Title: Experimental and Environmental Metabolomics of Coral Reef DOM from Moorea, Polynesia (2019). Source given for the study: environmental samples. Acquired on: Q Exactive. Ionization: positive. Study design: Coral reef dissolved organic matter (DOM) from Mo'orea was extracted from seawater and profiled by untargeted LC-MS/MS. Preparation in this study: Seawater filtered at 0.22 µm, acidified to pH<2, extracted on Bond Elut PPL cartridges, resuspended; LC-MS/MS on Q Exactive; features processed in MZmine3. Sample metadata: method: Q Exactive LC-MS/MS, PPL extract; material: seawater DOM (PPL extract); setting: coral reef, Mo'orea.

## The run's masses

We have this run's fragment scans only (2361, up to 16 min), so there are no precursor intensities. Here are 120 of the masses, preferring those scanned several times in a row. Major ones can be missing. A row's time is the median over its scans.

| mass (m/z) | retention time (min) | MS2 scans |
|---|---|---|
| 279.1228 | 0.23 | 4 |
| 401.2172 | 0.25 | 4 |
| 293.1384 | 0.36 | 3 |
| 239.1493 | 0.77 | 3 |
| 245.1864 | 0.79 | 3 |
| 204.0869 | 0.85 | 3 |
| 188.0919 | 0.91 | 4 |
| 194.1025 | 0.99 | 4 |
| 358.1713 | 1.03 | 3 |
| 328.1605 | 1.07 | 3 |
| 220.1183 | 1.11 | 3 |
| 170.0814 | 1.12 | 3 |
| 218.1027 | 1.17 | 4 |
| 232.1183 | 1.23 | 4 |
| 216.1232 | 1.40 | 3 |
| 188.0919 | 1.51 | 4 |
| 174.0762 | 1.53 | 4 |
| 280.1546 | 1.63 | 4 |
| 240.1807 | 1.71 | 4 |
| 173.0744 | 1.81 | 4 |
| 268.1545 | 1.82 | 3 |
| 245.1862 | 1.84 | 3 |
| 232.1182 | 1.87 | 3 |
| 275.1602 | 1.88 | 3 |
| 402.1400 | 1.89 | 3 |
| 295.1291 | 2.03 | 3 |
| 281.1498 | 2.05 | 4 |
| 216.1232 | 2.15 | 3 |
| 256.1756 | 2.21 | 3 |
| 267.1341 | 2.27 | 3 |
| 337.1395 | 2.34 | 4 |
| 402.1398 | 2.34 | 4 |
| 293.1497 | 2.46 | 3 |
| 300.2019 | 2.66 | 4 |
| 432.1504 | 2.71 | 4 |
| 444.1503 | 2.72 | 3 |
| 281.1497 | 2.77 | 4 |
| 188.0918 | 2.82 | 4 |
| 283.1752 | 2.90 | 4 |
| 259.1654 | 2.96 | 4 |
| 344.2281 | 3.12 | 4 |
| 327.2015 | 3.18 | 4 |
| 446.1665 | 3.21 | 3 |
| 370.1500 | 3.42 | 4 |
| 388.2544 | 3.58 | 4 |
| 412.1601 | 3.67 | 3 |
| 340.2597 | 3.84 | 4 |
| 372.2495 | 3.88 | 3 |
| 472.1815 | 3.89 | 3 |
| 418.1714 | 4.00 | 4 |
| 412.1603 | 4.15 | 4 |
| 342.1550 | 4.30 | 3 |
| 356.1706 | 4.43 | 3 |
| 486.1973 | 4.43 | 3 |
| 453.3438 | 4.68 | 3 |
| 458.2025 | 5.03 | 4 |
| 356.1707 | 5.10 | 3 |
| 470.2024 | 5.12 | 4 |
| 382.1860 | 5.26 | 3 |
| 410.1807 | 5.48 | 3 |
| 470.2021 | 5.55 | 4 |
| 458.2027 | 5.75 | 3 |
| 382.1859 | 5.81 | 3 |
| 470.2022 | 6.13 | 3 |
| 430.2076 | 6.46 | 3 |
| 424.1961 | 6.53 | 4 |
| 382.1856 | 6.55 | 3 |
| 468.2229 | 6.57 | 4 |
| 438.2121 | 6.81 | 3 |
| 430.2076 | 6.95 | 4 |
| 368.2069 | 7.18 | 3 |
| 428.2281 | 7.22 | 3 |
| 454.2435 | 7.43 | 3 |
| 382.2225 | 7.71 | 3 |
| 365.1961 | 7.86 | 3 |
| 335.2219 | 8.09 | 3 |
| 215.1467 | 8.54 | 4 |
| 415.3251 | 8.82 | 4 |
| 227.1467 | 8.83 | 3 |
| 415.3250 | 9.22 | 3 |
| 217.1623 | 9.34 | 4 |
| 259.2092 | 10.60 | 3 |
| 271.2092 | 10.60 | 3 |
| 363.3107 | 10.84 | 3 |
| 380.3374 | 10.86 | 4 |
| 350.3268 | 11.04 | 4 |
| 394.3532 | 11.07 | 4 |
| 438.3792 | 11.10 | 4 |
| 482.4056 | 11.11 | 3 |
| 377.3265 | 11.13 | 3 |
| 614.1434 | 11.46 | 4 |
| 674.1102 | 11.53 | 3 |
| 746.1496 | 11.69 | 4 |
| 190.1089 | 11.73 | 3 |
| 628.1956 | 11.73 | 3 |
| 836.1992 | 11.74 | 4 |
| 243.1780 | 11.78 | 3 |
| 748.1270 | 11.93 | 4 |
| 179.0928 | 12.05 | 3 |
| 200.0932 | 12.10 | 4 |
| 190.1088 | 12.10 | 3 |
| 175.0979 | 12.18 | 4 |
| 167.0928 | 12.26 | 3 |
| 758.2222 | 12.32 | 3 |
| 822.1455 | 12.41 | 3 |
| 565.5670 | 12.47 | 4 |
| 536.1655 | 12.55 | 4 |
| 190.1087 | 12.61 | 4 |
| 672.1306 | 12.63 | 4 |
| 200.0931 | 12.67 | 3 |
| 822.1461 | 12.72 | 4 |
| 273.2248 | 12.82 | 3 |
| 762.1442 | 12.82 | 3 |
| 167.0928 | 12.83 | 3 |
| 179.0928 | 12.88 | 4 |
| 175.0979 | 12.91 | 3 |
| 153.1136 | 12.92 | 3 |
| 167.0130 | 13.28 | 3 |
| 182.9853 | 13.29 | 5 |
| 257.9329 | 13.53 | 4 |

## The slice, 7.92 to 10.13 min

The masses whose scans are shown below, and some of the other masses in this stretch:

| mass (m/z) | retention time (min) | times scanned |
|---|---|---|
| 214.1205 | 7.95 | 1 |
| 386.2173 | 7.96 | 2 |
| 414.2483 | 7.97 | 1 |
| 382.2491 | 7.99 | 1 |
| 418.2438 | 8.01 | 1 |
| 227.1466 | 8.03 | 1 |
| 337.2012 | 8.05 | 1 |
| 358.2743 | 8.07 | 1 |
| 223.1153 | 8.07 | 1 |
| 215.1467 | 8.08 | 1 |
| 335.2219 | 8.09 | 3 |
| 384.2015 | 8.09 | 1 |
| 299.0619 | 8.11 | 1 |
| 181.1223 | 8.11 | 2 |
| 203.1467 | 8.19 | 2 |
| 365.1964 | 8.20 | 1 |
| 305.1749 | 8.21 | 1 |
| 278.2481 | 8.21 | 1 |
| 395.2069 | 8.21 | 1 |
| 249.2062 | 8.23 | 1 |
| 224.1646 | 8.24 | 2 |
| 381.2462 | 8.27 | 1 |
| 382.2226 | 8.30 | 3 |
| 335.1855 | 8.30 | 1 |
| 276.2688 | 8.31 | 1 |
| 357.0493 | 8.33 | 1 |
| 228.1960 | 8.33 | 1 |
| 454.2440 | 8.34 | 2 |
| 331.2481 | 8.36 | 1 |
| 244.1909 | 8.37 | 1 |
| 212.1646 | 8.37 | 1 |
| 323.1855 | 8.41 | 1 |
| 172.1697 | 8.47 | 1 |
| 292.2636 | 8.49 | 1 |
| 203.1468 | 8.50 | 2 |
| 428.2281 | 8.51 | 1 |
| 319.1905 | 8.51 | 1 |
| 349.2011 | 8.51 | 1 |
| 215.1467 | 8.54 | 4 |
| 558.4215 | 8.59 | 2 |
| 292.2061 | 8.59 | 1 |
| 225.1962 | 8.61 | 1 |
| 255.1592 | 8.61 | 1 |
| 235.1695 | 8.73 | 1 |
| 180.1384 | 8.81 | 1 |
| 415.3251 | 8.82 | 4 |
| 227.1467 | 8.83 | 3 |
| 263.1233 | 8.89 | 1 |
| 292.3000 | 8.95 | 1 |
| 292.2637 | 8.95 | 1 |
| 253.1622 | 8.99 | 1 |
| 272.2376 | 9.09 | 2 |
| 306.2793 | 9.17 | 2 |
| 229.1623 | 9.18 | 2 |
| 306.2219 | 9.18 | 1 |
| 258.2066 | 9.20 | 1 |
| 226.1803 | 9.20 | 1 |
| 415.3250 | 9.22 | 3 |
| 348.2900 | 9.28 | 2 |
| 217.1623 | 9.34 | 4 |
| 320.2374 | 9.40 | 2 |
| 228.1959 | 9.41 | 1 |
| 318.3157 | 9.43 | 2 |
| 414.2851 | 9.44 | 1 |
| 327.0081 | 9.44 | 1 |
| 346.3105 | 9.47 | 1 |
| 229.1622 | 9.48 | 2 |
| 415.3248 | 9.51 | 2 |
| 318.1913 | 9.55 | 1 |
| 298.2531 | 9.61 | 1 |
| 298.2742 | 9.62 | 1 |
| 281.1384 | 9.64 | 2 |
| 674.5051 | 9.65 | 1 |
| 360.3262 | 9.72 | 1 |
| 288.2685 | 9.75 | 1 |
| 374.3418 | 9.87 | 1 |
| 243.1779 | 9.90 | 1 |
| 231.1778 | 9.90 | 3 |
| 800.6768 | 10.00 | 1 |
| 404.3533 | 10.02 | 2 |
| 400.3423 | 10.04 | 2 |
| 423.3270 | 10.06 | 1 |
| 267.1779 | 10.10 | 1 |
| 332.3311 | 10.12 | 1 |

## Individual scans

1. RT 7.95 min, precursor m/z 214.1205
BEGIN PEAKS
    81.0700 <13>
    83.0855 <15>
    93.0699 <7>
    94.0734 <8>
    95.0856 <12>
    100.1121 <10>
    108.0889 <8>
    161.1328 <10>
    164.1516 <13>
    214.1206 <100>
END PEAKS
Tentative composition C12H17NNaO+. A better scan would help confirm this.

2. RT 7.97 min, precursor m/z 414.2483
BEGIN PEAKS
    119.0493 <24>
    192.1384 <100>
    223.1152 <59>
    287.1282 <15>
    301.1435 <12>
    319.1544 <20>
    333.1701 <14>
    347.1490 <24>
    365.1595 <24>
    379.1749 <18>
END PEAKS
Composition C21H36NO7+; not identified further. A better scan would help confirm this. Some main peaks are unassigned, so the spectrum may be mixed.

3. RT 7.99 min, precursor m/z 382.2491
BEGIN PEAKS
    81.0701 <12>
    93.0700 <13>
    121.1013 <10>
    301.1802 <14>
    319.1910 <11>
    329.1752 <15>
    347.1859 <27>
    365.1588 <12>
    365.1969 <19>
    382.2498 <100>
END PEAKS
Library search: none. No formula scored well. Low-mass fragments fit 121.1013 C9H13+, 93.0700 C7H9+, 81.0701 C6H9+.

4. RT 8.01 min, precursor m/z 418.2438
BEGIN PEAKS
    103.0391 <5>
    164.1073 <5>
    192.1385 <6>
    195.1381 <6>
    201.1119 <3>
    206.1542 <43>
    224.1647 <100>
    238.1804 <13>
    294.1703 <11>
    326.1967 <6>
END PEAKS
Assigned ions: 238.1804 C14H24NO2+, 224.1647 C13H22NO2+, 206.1542 C13H20NO+, 192.1385 C12H18NO+. Tentative composition C20H36NO8+.

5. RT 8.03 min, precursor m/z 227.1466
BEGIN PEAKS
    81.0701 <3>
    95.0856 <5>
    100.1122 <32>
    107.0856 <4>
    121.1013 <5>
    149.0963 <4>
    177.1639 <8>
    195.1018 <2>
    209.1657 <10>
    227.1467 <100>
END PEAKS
Tentative composition C13H23OS+. This spectrum alone may not be enough to confirm it.

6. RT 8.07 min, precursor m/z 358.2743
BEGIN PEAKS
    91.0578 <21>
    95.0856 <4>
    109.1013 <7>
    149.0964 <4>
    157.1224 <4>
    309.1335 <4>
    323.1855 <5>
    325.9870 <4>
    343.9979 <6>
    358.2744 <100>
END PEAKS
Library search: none. No formula scored well. Low-mass fragments fit 157.1224 C9H17O2+, 149.0964 C10H13O+, 109.1013 C8H13+, 95.0856 C7H11+.

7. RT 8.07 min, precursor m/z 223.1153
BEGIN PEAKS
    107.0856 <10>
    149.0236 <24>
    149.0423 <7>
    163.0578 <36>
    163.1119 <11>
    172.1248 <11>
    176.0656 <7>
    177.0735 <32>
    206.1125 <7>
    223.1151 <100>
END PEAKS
Ion C13H19OS+, likely [M+H]+ of C13H18OS; structure open. A better scan would help confirm this.

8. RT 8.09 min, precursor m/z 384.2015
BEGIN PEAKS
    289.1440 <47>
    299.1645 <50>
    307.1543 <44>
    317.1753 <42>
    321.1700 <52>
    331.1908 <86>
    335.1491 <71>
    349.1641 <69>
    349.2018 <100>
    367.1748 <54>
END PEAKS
Assigned ions: 349.1641 C19H25O6+, 335.1491 C18H23O6+. Ion C19H30NO7+, likely [M+NH4]+ of C19H26O7; structure open.

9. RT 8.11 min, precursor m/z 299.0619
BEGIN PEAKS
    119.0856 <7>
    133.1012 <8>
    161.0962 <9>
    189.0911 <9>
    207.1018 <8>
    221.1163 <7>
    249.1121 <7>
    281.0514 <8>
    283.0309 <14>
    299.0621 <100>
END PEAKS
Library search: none. No formula scored well. Precursor loses H2O to 281.0514.

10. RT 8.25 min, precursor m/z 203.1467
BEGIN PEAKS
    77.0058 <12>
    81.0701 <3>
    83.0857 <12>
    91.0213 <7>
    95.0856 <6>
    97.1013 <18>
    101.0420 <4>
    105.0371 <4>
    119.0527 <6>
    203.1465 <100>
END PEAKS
Peaks explained: 97.1013 C7H13+, 83.0857 C6H11+, 77.0058 C2H5OS+. Ion C11H23OS+, likely [M+H]+ of C11H22OS; structure open.

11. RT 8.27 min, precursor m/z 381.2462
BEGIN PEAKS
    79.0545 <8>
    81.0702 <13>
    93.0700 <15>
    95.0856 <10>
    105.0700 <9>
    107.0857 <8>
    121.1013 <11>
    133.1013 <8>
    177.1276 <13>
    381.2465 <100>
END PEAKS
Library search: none. Ranked ion formulas (unconfirmed): C22H37O3S+ 0.54. Under C22H37O3S+: peaks explained: 177.1276 C12H17O+, 121.1013 C9H13+, 93.0700 C7H9+, 81.0702 C6H9+.

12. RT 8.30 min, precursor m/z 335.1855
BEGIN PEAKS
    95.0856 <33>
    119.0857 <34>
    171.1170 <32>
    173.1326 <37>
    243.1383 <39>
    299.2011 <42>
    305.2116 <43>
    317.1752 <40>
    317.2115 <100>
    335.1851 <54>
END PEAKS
Fragments: 317.1752 C19H25O4+, 243.1383 C16H19O2+, 173.1326 C13H17+. Composition C19H27O5+; not identified further.

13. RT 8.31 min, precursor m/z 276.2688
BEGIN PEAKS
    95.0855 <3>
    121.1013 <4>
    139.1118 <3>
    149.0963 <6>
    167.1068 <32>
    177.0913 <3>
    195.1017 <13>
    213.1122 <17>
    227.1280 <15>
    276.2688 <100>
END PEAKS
Tentative composition C19H34N+. A better scan would help confirm this.

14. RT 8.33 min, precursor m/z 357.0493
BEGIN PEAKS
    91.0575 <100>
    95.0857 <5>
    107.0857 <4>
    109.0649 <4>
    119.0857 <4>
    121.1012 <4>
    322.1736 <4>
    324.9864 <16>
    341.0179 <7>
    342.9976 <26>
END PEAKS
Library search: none. Ranked ion formulas (unconfirmed): C15H18ClN2O2S2+ 0.14.

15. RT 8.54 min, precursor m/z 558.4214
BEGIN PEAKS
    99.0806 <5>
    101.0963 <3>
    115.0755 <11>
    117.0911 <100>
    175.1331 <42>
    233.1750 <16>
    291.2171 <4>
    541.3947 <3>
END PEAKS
Fragment formulas: 233.1750 C12H25O4+, 175.1331 C9H19O3+, 117.0911 C6H13O2+, 115.0755 C6H11O2+. Tentatively PPG (9), CC(O)COC(C)COC(C)COC(C)COC(C)COC(C)COC(C)COC(C)COC(C)CO (C27H56O10, [M+NH4]+).
Chance of each structure for C27H56O10 [M+NH4]+: PPG (9), CC(O)COC(C)COC(C)COC(C)COC(C)COC(C)COC(C)COC(C)COC(C)CO 0.66; something else 0.34

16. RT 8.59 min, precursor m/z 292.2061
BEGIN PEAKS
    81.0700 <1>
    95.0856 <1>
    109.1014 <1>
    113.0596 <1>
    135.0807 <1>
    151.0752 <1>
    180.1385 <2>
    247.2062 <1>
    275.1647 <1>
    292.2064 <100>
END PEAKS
Tentative composition C21H26N+. This spectrum alone may not be enough to confirm it.

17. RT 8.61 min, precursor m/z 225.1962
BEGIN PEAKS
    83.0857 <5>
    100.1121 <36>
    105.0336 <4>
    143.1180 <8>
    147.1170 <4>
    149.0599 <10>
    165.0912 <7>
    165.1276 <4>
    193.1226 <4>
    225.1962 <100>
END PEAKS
Fragment formulas: 165.1276 C11H17O+, 143.1180 C7H15N2O+, 100.1121 C6H14N+, 83.0857 C6H11+. Tentatively Dicyclohexylurea, O=C(NC1CCCCC1)NC1CCCCC1 (C13H24N2O, [M+H]+).
Chance of each structure for C13H24N2O [M+H]+: Dicyclohexylurea, O=C(NC1CCCCC1)NC1CCCCC1 0.70; something else 0.30

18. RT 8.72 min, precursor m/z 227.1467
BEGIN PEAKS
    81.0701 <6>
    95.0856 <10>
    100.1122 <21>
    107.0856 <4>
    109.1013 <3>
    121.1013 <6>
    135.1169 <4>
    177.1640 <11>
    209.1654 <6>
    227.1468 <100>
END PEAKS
Ion C13H23OS+, likely [M+H]+ of C13H22OS; structure open. A better scan would help confirm this.

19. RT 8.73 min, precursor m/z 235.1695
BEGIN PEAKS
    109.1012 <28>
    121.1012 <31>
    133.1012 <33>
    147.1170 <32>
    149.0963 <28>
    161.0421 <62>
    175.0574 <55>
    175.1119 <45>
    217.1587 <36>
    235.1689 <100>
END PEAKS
Assigned ions: 217.1587 C15H21O+, 175.1119 C12H15O+, 133.1012 C10H13+. Composition C15H23O2+; not identified further.

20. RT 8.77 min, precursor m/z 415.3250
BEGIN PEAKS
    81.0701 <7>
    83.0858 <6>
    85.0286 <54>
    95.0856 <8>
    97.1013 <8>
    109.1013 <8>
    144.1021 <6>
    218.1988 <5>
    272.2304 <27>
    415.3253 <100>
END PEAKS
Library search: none. No formula scored well. Low-mass fragments fit 109.1013 C8H13+, 97.1013 C7H13+, 95.0856 C7H11+, 85.0286 C4H5O2+, 81.0701 C6H9+.

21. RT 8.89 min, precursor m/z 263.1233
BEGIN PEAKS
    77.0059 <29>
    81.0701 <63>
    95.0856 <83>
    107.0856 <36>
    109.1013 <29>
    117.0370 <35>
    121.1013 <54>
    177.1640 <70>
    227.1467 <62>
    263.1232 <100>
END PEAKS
Peaks explained: 177.1640 C13H21+, 95.0856 C7H11+, 81.0701 C6H9+. Tentative composition C13H24ClOS+.

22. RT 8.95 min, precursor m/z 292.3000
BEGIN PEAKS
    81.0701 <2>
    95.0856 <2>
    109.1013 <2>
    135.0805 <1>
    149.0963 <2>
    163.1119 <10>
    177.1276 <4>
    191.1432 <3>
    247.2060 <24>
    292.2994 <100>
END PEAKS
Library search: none. No formula scored well. Low-mass fragments fit 109.1013 C8H13+, 95.0856 C7H11+, 81.0701 C6H9+.

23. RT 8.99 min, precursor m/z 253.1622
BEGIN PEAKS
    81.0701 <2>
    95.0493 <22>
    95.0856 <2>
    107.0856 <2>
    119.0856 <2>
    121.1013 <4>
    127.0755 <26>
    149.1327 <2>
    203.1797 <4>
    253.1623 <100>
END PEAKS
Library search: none. No formula scored well. Low-mass fragments fit 121.1013 C9H13+, 119.0856 C9H11+, 107.0856 C8H11+, 95.0856 C7H11+, 95.0493 C6H7O+.

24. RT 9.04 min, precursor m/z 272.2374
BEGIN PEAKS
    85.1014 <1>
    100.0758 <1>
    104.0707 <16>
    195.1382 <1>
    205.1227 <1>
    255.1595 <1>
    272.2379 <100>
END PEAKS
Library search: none. No formula scored well. Low-mass fragments fit 85.1014 C6H13+.

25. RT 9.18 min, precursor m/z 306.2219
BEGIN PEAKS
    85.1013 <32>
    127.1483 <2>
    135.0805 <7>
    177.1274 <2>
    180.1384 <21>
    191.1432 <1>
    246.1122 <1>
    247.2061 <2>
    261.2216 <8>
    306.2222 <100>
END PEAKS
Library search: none. No formula scored well. Low-mass fragments fit 127.1483 C9H19+, 85.1013 C6H13+.

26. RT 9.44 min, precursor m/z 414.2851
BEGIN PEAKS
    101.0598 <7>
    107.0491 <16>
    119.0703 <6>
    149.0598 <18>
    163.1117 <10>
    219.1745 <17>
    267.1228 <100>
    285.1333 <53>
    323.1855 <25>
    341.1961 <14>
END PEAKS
Peaks explained: 285.1333 C14H21O6+, 219.1745 C15H23O+, 149.0598 C9H9O2+. Composition C22H40NO6+; not identified further. Some main peaks are unassigned, so the spectrum may be mixed.

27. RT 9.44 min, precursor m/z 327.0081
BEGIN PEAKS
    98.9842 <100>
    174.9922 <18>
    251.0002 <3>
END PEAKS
Tentative composition C9H19Cl3O4P+.
Chance of each structure for C9H18Cl3O4P [M+H]+: Tris(2-chloropropyl) phosphate, CC(Cl)COP(=O)(OCC(C)Cl)OCC(C)Cl 0.39; Tris(1-chloro-2-propyl)phosphate, CC(CCl)OP(=O)(OC(C)CCl)OC(C)CCl 0.17; bis(1-chloropropan-2-yl) 2-chloropropyl phosphate, CC(Cl)COP(=O)(OC(C)CCl)OC(C)CCl 0.06; 1-chloropropan-2-yl bis(2-chloropropyl) phosphate, CC(Cl)COP(=O)(OCC(C)Cl)OC(C)CCl 0.04; Tris(3-chloropropyl) phosphate, O=P(OCCCCl)(OCCCCl)OCCCCl 0.04; something else 0.30

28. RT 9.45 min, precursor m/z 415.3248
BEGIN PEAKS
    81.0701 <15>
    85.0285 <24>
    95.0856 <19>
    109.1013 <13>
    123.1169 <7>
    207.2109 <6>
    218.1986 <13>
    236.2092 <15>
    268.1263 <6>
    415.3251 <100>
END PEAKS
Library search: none. No formula scored well. Low-mass fragments fit 123.1169 C9H15+, 109.1013 C8H13+, 95.0856 C7H11+, 85.0285 C4H5O2+, 81.0701 C6H9+.

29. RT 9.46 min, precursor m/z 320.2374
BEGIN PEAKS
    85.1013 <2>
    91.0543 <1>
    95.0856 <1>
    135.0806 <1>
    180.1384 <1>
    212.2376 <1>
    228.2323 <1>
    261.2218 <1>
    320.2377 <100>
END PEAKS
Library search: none. No formula scored well. Low-mass fragments fit 95.0856 C7H11+, 91.0543 C7H7+, 85.1013 C6H13+.

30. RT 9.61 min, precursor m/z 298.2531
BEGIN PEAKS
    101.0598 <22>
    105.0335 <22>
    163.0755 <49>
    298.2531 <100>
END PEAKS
Tentative composition C21H32N+. Possibly formed in the source.

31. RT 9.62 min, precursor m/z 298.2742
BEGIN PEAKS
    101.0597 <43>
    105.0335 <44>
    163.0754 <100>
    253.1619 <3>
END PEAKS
Composition C18H36NO2+; not identified further.

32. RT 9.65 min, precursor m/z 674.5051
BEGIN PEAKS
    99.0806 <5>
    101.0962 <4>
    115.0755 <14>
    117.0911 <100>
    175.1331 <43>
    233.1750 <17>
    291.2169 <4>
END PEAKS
Assigned ions: 175.1331 C9H19O3+, 117.0911 C6H13O2+. Likely PPG (11), CC(O)COC(C)COC(C)COC(C)COC(C)COC(C)COC(C)COC(C)COC(C)COC(C)COC(C)CO (C33H68O12, [M+NH4]+). Class: Organooxygen compounds.
Chance of each structure for C33H68O12 [M+NH4]+: PPG (11), CC(O)COC(C)COC(C)COC(C)COC(C)COC(C)COC(C)COC(C)COC(C)COC(C)COC(C)CO 0.71; something else 0.29

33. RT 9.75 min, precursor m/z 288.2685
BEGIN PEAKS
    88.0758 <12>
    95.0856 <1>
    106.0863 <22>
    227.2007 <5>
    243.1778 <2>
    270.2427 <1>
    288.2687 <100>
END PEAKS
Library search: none. No formula scored well. Low-mass fragments fit 88.0758 C4H10NO+.

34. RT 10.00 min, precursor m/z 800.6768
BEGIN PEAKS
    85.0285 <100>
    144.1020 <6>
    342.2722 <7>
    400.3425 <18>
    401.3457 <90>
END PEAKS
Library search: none. No formula scored well. Low-mass fragments fit 144.1020 C7H14NO2+, 85.0285 C4H5O2+.

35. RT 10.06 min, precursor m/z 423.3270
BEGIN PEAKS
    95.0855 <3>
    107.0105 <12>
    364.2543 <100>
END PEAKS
Tentative composition C29H43O2+. This spectrum alone may not be enough to confirm it. Some main peaks are unassigned, so the spectrum may be mixed.

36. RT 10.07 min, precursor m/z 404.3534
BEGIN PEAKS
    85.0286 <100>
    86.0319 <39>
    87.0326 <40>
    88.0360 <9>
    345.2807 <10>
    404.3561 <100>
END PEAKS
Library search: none. No formula scored well. Precursor loses C3H9N to 345.2807. Low-mass fragments fit 85.0286 C4H5O2+.

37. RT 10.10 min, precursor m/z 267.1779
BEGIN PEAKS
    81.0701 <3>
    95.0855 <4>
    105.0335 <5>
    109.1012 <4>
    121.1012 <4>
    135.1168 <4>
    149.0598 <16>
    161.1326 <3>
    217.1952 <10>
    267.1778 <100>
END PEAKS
Tentative composition C16H27OS+. A better scan would help confirm this.

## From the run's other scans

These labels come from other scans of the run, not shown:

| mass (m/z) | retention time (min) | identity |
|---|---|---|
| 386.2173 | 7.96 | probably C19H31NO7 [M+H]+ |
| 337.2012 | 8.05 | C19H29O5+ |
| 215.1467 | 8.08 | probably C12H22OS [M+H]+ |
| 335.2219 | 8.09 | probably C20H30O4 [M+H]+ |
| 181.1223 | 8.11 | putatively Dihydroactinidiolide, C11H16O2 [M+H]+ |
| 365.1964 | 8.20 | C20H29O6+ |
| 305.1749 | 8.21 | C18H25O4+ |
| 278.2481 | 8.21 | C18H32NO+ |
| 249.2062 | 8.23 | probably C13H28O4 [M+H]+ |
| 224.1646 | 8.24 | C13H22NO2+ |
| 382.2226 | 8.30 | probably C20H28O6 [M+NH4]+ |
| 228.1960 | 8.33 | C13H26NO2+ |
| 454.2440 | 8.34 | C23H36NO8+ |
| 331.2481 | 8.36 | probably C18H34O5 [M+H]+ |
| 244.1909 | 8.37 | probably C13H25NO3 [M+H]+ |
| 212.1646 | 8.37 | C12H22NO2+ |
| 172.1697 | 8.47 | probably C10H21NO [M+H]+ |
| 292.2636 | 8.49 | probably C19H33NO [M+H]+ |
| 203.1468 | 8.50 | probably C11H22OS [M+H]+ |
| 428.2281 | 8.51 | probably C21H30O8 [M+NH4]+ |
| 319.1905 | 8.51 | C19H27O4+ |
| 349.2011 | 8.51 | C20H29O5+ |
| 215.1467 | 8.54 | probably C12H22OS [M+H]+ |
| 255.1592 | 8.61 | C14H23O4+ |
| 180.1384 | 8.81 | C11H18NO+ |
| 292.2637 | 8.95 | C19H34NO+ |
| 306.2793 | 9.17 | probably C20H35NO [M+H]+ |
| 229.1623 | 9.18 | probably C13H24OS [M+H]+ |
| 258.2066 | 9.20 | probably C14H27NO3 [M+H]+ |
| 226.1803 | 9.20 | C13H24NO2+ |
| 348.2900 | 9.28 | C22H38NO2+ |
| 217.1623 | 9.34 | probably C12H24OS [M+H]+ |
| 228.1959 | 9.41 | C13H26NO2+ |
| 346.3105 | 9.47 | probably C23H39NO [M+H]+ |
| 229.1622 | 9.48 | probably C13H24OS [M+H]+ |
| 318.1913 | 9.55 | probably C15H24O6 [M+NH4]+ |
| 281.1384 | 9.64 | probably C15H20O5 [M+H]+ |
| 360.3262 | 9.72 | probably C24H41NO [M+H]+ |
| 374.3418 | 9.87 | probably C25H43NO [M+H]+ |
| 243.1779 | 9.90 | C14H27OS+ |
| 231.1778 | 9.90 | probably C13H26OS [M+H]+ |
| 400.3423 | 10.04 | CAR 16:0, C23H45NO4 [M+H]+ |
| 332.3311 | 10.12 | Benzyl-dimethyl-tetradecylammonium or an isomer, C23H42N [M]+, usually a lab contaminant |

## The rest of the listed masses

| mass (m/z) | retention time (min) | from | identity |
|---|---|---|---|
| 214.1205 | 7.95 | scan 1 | tentatively C12H17NNaO+ |
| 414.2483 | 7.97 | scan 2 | probably C21H36NO7+ (the spectrum may be mixed) |
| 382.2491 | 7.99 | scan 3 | no label |
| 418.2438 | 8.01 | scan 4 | tentatively C20H36NO8+ |
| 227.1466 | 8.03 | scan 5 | tentatively C13H23OS+ |
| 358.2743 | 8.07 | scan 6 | no label |
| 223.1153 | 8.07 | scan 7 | probably C13H18OS [M+H]+ |
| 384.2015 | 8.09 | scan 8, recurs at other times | probably C19H26O7 [M+NH4]+ (perhaps background, or a peak's tail) |
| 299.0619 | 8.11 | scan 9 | no label |
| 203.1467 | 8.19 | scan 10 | probably C11H22OS [M+H]+ |
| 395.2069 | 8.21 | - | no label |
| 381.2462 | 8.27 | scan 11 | no label |
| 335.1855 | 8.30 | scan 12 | C19H27O5+ |
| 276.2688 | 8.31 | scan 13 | tentatively C19H34N+ |
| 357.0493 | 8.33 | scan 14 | no label |
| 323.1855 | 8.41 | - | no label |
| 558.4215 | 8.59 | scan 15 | tentatively PPG (9), C27H56O10 [M+NH4]+, usually a lab contaminant |
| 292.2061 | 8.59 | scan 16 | tentatively C21H26N+ |
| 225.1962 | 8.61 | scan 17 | tentatively Dicyclohexylurea, C13H24N2O [M+H]+, usually a lab contaminant |
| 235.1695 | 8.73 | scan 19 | C15H23O2+ |
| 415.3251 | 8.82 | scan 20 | no label |
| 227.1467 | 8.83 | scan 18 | probably C13H22OS [M+H]+ |
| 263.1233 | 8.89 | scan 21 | tentatively C13H24ClOS+ |
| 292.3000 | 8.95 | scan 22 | no label |
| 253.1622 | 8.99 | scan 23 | no label |
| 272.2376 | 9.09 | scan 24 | no label |
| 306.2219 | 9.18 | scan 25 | no label |
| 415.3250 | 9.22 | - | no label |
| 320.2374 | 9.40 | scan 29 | no label |
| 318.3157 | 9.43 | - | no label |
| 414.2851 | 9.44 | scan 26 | probably C22H40NO6+ (the spectrum may be mixed) |
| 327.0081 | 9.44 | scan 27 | tentatively C9H19Cl3O4P+ |
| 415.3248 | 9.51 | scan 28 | no label |
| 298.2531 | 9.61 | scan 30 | tentatively C21H32N+ |
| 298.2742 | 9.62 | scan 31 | probably C18H36NO2+ |
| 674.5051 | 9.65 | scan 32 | likely PPG (11), C33H68O12 [M+NH4]+, usually a lab contaminant |
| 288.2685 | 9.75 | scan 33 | no label |
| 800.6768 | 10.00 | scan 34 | no label |
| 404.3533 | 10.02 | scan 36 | no label |
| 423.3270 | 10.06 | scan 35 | tentatively C29H43O2+ (the spectrum may be mixed) |
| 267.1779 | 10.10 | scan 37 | tentatively C16H27OS+ |